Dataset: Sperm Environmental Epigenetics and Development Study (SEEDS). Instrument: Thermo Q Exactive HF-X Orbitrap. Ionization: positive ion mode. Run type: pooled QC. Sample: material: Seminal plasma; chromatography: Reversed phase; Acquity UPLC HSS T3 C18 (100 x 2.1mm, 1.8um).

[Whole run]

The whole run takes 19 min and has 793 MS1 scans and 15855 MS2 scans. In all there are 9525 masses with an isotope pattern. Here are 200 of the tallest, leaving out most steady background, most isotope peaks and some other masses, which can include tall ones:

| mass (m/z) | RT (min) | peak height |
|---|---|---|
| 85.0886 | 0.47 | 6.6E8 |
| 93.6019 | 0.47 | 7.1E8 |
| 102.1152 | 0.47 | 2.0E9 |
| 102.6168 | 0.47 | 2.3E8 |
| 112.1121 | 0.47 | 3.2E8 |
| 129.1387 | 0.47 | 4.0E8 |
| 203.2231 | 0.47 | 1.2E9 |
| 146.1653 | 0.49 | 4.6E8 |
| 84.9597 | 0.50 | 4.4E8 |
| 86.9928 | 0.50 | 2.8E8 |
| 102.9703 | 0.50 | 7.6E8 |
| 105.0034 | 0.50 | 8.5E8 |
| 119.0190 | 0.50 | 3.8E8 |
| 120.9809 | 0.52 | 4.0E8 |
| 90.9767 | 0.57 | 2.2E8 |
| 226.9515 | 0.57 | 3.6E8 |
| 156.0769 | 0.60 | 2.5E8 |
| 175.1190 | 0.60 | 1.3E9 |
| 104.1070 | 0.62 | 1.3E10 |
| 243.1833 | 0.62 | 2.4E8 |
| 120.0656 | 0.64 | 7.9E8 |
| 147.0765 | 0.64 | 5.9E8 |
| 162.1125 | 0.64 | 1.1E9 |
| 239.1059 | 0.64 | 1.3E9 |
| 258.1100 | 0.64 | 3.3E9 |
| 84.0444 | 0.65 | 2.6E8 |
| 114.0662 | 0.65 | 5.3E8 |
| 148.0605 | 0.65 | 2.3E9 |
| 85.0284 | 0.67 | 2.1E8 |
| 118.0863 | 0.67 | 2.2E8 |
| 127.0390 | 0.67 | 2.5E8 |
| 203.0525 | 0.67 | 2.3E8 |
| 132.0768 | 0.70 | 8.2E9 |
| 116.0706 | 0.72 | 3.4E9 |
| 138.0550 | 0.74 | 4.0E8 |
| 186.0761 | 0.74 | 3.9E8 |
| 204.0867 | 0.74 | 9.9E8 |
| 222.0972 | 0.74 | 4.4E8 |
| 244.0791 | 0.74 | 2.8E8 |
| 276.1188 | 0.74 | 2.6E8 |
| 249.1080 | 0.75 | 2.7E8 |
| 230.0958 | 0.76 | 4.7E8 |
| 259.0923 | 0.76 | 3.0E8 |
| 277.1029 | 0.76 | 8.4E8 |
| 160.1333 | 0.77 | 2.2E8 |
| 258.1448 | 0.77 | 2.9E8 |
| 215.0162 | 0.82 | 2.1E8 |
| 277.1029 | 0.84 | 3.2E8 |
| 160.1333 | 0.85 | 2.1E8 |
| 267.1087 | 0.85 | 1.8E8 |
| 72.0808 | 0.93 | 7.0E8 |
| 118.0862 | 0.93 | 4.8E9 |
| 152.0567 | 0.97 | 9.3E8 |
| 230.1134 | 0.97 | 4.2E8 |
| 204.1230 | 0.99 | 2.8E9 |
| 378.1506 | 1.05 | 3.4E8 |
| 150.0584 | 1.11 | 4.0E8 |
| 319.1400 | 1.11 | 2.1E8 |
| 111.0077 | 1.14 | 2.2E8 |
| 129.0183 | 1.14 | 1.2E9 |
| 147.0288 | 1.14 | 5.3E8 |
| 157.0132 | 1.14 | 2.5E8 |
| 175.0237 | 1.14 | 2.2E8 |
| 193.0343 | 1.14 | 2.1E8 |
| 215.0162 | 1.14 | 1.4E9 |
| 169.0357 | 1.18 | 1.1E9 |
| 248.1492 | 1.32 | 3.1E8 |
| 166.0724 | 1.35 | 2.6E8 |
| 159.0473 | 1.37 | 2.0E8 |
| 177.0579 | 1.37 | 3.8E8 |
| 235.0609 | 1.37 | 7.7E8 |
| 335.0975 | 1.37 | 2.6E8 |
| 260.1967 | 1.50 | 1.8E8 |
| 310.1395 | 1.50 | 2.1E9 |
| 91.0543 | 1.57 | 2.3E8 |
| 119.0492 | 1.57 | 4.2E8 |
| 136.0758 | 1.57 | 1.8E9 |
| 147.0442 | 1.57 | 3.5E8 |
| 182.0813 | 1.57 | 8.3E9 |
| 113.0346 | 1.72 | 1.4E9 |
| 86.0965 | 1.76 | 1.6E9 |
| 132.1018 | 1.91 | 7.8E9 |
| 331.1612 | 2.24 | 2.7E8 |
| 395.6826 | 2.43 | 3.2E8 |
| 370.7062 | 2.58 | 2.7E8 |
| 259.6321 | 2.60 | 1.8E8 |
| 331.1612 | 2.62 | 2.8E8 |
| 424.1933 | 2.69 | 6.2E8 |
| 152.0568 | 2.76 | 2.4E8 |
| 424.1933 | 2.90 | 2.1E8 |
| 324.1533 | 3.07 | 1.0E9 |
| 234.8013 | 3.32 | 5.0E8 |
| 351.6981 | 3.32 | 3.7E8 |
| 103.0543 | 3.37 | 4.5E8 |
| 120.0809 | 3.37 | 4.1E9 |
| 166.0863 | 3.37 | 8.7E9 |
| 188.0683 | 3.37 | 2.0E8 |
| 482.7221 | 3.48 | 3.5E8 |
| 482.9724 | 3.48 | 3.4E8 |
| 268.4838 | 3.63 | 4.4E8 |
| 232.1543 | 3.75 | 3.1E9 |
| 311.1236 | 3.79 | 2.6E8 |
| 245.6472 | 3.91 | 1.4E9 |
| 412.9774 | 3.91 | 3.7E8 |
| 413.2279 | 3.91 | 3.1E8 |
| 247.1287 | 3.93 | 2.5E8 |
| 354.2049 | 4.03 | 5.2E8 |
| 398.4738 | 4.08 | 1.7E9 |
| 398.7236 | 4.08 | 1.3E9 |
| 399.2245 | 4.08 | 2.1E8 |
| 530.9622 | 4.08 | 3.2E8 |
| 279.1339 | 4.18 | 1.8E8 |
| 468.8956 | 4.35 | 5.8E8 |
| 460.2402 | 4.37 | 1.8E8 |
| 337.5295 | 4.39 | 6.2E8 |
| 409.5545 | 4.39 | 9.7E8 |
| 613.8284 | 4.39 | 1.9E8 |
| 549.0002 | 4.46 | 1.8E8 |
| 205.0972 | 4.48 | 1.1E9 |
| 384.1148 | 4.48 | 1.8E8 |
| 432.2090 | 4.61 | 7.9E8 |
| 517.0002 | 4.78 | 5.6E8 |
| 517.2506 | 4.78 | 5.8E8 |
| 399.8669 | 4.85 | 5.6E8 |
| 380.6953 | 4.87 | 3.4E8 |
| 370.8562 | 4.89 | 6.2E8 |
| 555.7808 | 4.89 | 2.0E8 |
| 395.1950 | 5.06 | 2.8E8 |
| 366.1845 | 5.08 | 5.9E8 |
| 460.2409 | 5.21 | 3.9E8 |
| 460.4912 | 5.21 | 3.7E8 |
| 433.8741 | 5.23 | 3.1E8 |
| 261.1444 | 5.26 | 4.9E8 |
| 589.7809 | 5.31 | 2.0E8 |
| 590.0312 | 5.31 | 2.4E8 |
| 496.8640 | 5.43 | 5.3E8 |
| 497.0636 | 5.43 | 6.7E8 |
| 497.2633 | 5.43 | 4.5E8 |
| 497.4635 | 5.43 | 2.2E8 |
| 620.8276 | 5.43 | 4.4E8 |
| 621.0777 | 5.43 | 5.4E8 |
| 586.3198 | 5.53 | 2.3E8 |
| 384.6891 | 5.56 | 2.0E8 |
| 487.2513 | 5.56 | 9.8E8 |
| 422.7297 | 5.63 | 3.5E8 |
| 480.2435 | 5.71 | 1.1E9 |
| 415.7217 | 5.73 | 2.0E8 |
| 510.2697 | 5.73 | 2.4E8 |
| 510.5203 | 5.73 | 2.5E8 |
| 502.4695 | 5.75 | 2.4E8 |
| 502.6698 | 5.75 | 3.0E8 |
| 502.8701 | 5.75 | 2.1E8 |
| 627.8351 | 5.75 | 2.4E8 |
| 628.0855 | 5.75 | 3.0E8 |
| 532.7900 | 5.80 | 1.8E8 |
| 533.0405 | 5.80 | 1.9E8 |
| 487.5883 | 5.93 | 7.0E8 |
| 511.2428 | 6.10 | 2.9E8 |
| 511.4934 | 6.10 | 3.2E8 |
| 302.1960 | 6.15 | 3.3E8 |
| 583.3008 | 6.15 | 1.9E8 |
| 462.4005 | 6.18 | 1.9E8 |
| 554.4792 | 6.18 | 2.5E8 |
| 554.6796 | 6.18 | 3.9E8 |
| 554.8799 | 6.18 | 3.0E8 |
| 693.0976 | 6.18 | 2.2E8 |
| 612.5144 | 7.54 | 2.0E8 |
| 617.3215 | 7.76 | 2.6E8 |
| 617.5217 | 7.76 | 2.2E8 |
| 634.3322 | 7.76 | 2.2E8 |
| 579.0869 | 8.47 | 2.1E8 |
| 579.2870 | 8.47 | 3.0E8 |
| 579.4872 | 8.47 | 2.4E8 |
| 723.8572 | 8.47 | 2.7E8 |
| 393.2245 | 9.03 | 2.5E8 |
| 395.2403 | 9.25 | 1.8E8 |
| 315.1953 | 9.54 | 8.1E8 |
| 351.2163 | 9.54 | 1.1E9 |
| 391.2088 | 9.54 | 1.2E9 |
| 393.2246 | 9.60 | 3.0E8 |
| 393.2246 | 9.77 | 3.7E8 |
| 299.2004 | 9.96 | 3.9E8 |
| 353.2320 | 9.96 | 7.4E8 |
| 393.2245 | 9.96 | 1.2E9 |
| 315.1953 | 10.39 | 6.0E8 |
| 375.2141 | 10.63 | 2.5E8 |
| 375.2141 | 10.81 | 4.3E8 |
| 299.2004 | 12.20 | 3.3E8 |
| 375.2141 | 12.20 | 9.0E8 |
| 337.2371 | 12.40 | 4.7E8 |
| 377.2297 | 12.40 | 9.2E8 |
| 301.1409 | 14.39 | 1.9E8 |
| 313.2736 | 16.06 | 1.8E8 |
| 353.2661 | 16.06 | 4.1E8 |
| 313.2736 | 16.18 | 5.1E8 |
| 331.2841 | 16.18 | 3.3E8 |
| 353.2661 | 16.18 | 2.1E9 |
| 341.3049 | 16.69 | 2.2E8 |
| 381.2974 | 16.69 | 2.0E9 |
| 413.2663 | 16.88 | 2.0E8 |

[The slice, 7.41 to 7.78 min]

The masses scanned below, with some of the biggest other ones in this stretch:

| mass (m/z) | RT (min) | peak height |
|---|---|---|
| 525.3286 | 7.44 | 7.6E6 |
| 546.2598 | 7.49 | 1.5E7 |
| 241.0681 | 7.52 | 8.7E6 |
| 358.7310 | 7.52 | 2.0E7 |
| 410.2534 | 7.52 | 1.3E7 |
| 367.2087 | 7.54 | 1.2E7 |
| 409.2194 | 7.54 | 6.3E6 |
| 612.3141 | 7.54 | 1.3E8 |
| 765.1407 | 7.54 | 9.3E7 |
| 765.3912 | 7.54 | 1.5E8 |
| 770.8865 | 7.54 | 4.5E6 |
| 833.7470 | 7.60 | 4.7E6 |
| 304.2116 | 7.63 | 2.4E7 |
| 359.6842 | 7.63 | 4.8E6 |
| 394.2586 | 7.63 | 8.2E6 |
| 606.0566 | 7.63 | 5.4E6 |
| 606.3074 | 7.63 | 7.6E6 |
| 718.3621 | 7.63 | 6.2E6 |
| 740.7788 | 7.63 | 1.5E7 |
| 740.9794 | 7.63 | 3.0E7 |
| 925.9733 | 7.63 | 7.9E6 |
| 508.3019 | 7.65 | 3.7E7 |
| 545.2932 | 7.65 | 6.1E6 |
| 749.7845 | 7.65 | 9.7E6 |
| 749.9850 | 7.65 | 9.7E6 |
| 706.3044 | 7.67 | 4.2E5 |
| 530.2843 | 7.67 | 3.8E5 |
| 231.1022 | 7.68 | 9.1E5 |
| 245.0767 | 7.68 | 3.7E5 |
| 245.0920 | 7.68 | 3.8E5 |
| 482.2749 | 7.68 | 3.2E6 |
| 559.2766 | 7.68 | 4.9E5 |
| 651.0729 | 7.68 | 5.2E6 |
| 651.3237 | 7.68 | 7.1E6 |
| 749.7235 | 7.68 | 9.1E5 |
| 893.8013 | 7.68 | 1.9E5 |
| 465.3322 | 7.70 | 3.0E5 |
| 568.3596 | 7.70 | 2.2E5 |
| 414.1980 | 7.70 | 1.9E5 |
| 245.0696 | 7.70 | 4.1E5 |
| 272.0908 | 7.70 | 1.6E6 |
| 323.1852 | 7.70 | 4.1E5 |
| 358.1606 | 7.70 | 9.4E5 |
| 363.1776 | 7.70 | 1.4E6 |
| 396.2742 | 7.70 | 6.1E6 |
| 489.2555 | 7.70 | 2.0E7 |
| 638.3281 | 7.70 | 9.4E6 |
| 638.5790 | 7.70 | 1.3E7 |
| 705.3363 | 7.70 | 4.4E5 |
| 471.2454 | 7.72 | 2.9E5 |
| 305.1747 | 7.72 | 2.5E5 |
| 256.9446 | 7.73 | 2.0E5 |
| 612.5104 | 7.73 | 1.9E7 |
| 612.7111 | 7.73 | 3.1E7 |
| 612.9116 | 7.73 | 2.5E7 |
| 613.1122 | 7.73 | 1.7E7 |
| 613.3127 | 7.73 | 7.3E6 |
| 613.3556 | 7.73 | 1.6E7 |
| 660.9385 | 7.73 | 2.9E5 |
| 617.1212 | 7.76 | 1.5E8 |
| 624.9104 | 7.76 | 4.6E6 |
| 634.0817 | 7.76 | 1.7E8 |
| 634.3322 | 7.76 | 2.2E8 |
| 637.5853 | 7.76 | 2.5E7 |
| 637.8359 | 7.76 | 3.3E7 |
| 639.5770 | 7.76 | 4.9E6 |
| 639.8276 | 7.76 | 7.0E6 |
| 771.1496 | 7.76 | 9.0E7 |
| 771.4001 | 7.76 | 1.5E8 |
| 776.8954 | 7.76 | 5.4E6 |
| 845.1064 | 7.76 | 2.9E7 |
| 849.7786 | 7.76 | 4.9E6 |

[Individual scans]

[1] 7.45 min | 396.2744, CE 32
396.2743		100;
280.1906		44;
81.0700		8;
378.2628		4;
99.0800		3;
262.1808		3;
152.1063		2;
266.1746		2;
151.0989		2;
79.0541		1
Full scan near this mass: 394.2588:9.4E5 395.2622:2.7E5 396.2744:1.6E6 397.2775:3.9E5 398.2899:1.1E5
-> Assigned ions: 280.1906 C16H26NO3+, 99.0800 C6H11O+, 81.0700 C6H9+. Ion formula probably C22H38NO5+. (p = 0.66)

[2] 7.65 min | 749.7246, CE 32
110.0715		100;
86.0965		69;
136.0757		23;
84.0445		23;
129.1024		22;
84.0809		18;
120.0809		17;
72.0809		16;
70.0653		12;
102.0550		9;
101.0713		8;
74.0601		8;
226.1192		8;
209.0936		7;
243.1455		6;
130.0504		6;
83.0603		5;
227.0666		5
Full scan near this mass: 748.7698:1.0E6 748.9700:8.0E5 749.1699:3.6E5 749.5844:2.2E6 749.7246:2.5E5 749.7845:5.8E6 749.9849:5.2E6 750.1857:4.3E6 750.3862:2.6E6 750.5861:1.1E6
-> By mass alone: 136.0757 C8H10NO+, 129.1024 C6H13N2O+, 110.0715 C5H8N3+, 86.0965 C5H12N+, 84.0445 C4H6NO+. Commonly read as 136.0757 (tyrosine immonium), 110.0715 (histidine immonium), 86.0965 (leucine or isoleucine immonium), though other structures fit. Tentative formulas, best first: C46H93N4O3+ 0.10. The spectrum may be mixed.

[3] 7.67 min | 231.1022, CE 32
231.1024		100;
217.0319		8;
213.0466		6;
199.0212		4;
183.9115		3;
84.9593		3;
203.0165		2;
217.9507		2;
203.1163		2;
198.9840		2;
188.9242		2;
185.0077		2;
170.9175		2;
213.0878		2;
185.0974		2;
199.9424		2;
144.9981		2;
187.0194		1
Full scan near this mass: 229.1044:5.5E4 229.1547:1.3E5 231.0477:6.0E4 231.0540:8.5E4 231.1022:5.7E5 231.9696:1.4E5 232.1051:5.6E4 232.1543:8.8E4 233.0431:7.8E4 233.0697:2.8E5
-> Neutral losses: CH2O2 to 185.0974. Ion formula C14H15O3+; adduct and structure open. This scan alone may not settle the call.

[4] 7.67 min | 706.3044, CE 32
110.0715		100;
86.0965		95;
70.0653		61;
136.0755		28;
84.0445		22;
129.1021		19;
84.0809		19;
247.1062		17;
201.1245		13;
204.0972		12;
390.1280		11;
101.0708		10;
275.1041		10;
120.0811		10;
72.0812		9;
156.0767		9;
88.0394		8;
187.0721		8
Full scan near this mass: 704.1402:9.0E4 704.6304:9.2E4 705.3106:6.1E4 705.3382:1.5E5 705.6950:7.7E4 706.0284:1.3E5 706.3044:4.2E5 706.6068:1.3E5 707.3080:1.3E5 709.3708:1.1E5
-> By mass alone: 136.0755 C8H10NO+, 110.0715 C5H8N3+, 86.0965 C5H12N+, 84.0445 C4H6NO+, 70.0653 C4H8N+. Commonly read as 136.0755 (tyrosine immonium), 110.0715 (histidine immonium), 86.0965 (leucine or isoleucine immonium), though other structures fit.

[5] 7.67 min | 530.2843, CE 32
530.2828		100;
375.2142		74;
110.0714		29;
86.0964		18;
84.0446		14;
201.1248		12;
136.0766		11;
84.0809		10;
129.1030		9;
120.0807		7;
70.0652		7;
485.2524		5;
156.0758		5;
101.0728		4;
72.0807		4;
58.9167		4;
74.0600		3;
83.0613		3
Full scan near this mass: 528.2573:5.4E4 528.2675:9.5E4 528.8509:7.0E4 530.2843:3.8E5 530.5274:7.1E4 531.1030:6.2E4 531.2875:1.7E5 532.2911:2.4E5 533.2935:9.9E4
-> By mass alone: 120.0807 C8H10N+, 110.0714 C5H8N3+, 86.0964 C5H12N+, 84.0809 C5H10N+, 84.0446 C4H6NO+. Commonly read as 110.0714 (histidine immonium), 86.0964 (leucine or isoleucine immonium), 84.0446 (glutamate or glutamine fragment), though other structures fit.

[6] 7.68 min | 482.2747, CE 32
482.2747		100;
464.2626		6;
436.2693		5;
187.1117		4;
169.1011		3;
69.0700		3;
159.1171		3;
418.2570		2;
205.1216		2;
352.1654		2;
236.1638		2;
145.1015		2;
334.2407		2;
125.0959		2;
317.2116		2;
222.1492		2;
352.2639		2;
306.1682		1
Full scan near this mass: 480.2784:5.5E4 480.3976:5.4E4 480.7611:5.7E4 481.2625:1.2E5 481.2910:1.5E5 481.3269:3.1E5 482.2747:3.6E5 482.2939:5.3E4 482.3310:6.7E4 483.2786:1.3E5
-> Neutral losses: CH2O2 to 436.2693. Assigned product ions: 436.2693 C24H38NO6+, 187.1117 C13H15O+, 169.1011 C13H13+. Likely formula C25H39NO8 ([M+H]+, ion C25H40NO8+). (p = 0.84)

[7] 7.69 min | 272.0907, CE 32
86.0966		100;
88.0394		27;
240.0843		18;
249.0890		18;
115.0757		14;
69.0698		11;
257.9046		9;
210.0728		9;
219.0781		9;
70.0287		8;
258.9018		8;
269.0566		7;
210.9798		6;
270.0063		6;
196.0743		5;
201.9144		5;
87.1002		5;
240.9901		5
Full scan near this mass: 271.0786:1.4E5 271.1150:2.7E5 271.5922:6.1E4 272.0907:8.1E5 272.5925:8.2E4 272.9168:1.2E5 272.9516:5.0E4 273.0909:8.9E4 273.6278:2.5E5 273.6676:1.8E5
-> By mass alone: 115.0757 C6H11O2+, 88.0394 C3H6NO2+, 86.0966 C5H12N+, 70.0287 C3H4NO+, 69.0698 C5H9+. Commonly read as 86.0966 (leucine or isoleucine immonium), though other structures fit.

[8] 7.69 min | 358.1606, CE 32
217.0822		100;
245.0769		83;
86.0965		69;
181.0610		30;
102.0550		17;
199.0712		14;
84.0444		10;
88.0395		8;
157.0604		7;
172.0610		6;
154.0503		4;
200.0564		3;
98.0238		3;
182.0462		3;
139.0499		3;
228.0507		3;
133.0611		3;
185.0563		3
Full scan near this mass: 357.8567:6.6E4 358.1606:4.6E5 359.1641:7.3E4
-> Assigned ions: 245.0769 C9H13N2O6+, 217.0822 C8H13N2O5+, 86.0965 C5H12N+. Ion formula probably C15H24N3O7+. (p = 0.83)

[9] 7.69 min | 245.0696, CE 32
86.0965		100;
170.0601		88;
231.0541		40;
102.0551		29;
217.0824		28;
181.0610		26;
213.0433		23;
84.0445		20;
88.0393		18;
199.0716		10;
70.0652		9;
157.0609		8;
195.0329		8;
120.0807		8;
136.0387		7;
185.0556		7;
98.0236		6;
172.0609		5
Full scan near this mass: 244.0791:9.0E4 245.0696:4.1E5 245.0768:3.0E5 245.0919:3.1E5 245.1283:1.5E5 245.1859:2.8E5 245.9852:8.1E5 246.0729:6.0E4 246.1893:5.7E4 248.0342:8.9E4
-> By mass alone: 102.0551 C4H8NO2+, 88.0393 C3H6NO2+, 86.0965 C5H12N+, 84.0445 C4H6NO+, 70.0652 C4H8N+. Commonly read as 86.0965 (leucine or isoleucine immonium), 84.0445 (glutamate or glutamine fragment), though other structures fit. The spectrum may be mixed.

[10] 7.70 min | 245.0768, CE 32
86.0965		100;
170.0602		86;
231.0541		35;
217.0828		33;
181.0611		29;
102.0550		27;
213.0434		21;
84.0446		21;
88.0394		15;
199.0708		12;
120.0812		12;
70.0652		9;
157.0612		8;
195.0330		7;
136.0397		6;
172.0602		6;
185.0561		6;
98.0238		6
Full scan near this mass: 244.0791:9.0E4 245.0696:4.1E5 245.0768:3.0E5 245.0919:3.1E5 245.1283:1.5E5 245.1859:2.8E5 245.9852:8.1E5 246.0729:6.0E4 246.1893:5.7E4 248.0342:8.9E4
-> Neutral losses: CO to 217.0828. Ion formula probably C9H13N2O6+. The call may need more than this one scan. The spectrum may be mixed.

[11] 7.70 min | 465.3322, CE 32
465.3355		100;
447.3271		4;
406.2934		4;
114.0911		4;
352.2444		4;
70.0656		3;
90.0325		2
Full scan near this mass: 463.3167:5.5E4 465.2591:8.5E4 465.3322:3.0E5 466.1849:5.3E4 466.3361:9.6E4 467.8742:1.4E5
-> Ion formula probably C26H45N2O5+.

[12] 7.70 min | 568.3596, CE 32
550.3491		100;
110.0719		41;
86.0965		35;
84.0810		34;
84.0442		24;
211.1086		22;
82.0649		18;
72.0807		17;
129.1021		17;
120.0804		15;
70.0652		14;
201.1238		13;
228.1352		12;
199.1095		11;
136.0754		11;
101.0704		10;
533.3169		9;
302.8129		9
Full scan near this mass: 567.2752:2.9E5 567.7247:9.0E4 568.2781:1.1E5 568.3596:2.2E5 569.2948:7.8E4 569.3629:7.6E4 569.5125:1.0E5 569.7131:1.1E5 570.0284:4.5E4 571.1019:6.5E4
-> Neutral losses: H2O to 550.3491. By mass alone: 86.0965 C5H12N+, 84.0810 C5H10N+, 84.0442 C4H6NO+, 82.0649 C5H8N+, 72.0807 C4H10N+. Commonly read as 86.0965 (leucine or isoleucine immonium), 84.0810 (lysine or pipecolate immonium), 84.0442 (glutamate or glutamine fragment), though other structures fit. Tentative formulas, best first: C29H50N3O8+ 0.62. The first would be C29H49N3O8 as [M+H]+.

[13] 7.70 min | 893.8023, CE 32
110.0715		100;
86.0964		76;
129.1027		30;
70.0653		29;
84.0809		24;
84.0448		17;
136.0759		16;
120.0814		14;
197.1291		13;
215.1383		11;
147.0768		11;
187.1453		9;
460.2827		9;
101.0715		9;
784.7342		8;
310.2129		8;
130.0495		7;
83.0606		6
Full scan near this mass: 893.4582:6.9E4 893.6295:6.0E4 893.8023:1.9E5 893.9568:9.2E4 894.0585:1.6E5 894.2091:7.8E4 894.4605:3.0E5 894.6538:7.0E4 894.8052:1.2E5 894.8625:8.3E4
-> By mass alone: 129.1027 C6H13N2O+, 110.0715 C5H8N3+, 86.0964 C5H12N+, 84.0809 C5H10N+, 70.0653 C4H8N+. Commonly read as 110.0715 (histidine immonium), 86.0964 (leucine or isoleucine immonium), 84.0809 (lysine or pipecolate immonium), though other structures fit. The spectrum may be mixed.

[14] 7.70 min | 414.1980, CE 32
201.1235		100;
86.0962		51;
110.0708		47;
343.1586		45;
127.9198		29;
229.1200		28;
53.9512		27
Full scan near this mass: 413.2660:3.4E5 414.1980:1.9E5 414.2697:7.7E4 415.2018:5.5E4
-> Likely formula C17H29N5O8 ([M+H-H2O]+, ion C17H28N5O7+). This scan alone may not settle the call. (p = 0.79)

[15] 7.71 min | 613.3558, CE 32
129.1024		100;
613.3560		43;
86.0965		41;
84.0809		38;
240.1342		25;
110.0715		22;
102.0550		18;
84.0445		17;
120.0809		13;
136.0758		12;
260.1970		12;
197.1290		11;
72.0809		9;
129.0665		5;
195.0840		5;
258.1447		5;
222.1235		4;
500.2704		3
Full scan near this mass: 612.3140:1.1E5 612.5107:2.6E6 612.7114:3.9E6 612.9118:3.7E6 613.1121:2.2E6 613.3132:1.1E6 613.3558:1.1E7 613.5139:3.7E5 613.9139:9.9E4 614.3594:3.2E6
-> Likely formula C28H48N6O9 ([M+H]+, ion C28H49N6O9+). (p = 0.78) The spectrum may be mixed.

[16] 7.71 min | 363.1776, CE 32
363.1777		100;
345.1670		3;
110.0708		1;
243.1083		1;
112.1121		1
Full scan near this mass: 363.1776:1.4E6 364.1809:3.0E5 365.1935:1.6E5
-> Neutral losses: H2O to 345.1670. Ion formula probably C18H28NaO6+. This scan alone may not settle the call. (p = 0.69)

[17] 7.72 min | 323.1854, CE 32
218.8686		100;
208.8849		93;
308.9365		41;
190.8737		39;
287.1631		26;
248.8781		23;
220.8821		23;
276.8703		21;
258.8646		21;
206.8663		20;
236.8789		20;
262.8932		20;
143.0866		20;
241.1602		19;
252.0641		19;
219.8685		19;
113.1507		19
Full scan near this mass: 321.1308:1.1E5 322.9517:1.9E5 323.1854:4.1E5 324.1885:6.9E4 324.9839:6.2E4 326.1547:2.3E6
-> Ion formula probably C18H27O5+. Some main peaks are unassigned, so the spectrum may be mixed.

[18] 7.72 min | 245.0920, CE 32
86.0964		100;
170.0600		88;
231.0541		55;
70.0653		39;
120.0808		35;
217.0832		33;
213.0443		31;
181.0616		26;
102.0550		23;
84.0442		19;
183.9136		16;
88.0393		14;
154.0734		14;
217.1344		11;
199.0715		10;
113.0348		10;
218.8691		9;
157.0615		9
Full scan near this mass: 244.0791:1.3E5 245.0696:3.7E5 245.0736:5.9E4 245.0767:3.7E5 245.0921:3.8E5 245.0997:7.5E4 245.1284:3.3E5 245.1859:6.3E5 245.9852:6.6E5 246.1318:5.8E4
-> Neutral losses: C2H5NO2 to 170.0600. By mass alone: 120.0808 C8H10N+, 113.0348 C4H5N2O2+, 84.0442 C4H6NO+, 70.0653 C4H8N+. Commonly read as 120.0808 (phenylalanine immonium), 84.0442 (glutamate or glutamine fragment), 70.0653 (proline immonium), though other structures fit. The spectrum may be mixed.

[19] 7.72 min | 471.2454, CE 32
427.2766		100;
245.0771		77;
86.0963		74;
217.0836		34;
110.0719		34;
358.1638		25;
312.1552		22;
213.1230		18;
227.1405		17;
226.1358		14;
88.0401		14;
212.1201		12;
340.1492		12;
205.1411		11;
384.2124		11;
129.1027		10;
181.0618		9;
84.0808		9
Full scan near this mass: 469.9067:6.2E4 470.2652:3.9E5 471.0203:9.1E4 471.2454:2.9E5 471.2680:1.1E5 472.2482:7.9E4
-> Likely formula C21H36N4O9 ([M+H-H2O]+, ion C21H35N4O8+). This scan alone may not settle the call. (p = 0.79)

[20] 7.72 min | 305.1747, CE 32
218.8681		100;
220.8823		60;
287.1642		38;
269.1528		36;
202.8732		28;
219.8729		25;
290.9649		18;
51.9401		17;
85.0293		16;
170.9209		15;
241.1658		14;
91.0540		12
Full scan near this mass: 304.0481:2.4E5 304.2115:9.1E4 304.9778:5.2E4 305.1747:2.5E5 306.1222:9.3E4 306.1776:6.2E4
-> Neutral losses: H2O to 287.1642, 2 H2O to 269.1528. Ion formula probably C18H25O4+. The call may need more than this one scan.

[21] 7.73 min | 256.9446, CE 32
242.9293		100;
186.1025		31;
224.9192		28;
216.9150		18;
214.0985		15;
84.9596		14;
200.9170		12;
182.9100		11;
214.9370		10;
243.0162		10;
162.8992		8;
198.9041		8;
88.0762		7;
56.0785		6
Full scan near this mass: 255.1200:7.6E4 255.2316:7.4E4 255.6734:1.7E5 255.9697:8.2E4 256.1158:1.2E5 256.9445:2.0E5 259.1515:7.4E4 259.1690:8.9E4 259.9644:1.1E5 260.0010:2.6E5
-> Reads as inorganic or metal-containing ion. (p = 0.80)

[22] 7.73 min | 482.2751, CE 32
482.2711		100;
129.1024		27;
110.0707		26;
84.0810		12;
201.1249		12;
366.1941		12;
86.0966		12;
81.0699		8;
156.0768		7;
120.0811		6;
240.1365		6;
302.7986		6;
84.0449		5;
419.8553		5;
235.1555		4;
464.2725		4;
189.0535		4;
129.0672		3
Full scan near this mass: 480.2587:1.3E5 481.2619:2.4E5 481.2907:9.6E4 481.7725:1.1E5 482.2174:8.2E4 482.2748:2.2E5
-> By mass alone: 156.0768 C6H10N3O2+, 129.1024 C6H13N2O+, 86.0966 C5H12N+, 84.0810 C5H10N+, 81.0699 C6H9+. Commonly read as 86.0966 (leucine or isoleucine immonium), 84.0810 (lysine or pipecolate immonium), though other structures fit.

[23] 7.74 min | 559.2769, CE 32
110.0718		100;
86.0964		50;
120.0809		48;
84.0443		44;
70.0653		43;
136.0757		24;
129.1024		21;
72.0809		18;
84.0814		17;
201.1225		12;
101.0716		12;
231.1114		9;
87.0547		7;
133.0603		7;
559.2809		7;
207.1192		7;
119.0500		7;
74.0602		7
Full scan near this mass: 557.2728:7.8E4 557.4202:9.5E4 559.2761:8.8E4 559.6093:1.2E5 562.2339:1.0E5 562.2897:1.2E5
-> By mass alone: 120.0809 C8H10N+, 110.0718 C5H8N3+, 86.0964 C5H12N+, 84.0443 C4H6NO+, 70.0653 C4H8N+. Commonly read as 120.0809 (phenylalanine immonium), 110.0718 (histidine immonium), 86.0964 (leucine or isoleucine immonium), though other structures fit. The spectrum may be mixed.

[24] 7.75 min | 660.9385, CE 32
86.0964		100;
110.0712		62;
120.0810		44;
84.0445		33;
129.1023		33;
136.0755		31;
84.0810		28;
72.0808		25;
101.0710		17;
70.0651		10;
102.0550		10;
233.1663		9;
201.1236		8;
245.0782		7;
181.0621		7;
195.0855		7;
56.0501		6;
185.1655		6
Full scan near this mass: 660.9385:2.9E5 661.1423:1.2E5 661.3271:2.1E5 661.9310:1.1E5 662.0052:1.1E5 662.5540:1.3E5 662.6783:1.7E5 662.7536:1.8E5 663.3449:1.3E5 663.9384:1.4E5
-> By mass alone: 129.1023 C6H13N2O+, 120.0810 C8H10N+, 110.0712 C5H8N3+, 86.0964 C5H12N+, 84.0445 C4H6NO+. Commonly read as 120.0810 (phenylalanine immonium), 110.0712 (histidine immonium), 86.0964 (leucine or isoleucine immonium), though other structures fit. The spectrum may be mixed.

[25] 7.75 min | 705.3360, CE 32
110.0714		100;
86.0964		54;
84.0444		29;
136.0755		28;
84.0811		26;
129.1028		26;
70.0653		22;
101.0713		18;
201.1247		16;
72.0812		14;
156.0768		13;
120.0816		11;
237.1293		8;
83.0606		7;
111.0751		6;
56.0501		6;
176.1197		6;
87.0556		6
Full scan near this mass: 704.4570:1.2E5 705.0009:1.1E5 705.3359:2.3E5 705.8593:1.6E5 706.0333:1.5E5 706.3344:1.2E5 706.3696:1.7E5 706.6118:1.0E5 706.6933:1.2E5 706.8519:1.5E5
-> By mass alone: 136.0755 C8H10NO+, 110.0714 C5H8N3+, 86.0964 C5H12N+, 84.0811 C5H10N+, 84.0444 C4H6NO+. Commonly read as 136.0755 (tyrosine immonium), 110.0714 (histidine immonium), 86.0964 (leucine or isoleucine immonium), though other structures fit. The spectrum may be mixed.

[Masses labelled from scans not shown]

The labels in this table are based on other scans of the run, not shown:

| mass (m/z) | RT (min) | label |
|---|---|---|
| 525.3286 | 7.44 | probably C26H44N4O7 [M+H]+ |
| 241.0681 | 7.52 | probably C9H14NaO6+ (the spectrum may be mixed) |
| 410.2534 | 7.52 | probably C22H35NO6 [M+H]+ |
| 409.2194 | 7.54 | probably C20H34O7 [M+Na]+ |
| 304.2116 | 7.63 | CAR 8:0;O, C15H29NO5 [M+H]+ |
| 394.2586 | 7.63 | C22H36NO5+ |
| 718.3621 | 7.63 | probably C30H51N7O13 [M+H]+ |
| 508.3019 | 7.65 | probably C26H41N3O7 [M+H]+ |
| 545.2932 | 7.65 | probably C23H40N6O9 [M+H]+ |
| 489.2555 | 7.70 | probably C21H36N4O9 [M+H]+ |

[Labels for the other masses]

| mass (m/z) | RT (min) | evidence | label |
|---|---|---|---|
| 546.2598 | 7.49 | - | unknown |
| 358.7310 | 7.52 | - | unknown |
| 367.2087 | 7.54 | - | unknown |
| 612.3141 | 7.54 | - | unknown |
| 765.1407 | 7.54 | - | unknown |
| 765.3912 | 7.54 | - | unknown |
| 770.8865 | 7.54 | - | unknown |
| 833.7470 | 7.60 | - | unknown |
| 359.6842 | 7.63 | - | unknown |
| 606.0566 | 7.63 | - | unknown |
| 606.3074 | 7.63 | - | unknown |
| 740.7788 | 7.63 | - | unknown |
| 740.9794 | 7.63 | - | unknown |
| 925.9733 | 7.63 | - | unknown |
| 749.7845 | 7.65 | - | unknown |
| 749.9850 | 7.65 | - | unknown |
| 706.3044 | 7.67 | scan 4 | unknown |
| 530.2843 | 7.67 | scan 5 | unknown |
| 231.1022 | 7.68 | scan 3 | probably C14H15O3+ |
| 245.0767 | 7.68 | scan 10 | tentatively C9H13N2O6+ (the spectrum may be mixed) |
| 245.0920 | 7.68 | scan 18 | unknown |
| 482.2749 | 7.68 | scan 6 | probably C25H39NO8 [M+H]+ |
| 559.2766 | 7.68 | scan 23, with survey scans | probably an isotope peak of 558.7753 |
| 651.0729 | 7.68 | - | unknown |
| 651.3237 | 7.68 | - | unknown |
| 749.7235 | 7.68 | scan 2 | unknown |
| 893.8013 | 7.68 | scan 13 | unknown |
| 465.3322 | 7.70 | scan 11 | tentatively C26H45N2O5+ |
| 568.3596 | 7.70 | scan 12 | unknown |
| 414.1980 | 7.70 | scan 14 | probably C17H29N5O8 [M+H-H2O]+ |
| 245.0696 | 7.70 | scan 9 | unknown |
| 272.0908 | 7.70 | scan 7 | unknown |
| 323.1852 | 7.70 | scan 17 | tentatively C18H27O5+ (the spectrum may be mixed) |
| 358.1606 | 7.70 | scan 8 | tentatively C15H24N3O7+ |
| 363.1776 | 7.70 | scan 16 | tentatively C18H28NaO6+ |
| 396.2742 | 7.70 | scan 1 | tentatively C22H38NO5+ |
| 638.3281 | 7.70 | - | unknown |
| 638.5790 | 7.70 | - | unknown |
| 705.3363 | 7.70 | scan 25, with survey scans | probably an isotope peak of 705.0012 |
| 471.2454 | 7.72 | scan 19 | probably C21H36N4O9 [M+H-H2O]+ |
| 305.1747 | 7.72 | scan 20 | tentatively C18H25O4+ |
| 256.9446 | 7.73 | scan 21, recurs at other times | probably an inorganic or metal-containing ion (perhaps background, or a peak's tail) |
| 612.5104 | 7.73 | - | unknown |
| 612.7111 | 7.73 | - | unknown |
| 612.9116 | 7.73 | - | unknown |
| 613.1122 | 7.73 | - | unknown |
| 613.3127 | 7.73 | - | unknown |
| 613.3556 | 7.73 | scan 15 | probably C28H48N6O9 [M+H]+ (the spectrum may be mixed) |
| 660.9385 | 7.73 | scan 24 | unknown |
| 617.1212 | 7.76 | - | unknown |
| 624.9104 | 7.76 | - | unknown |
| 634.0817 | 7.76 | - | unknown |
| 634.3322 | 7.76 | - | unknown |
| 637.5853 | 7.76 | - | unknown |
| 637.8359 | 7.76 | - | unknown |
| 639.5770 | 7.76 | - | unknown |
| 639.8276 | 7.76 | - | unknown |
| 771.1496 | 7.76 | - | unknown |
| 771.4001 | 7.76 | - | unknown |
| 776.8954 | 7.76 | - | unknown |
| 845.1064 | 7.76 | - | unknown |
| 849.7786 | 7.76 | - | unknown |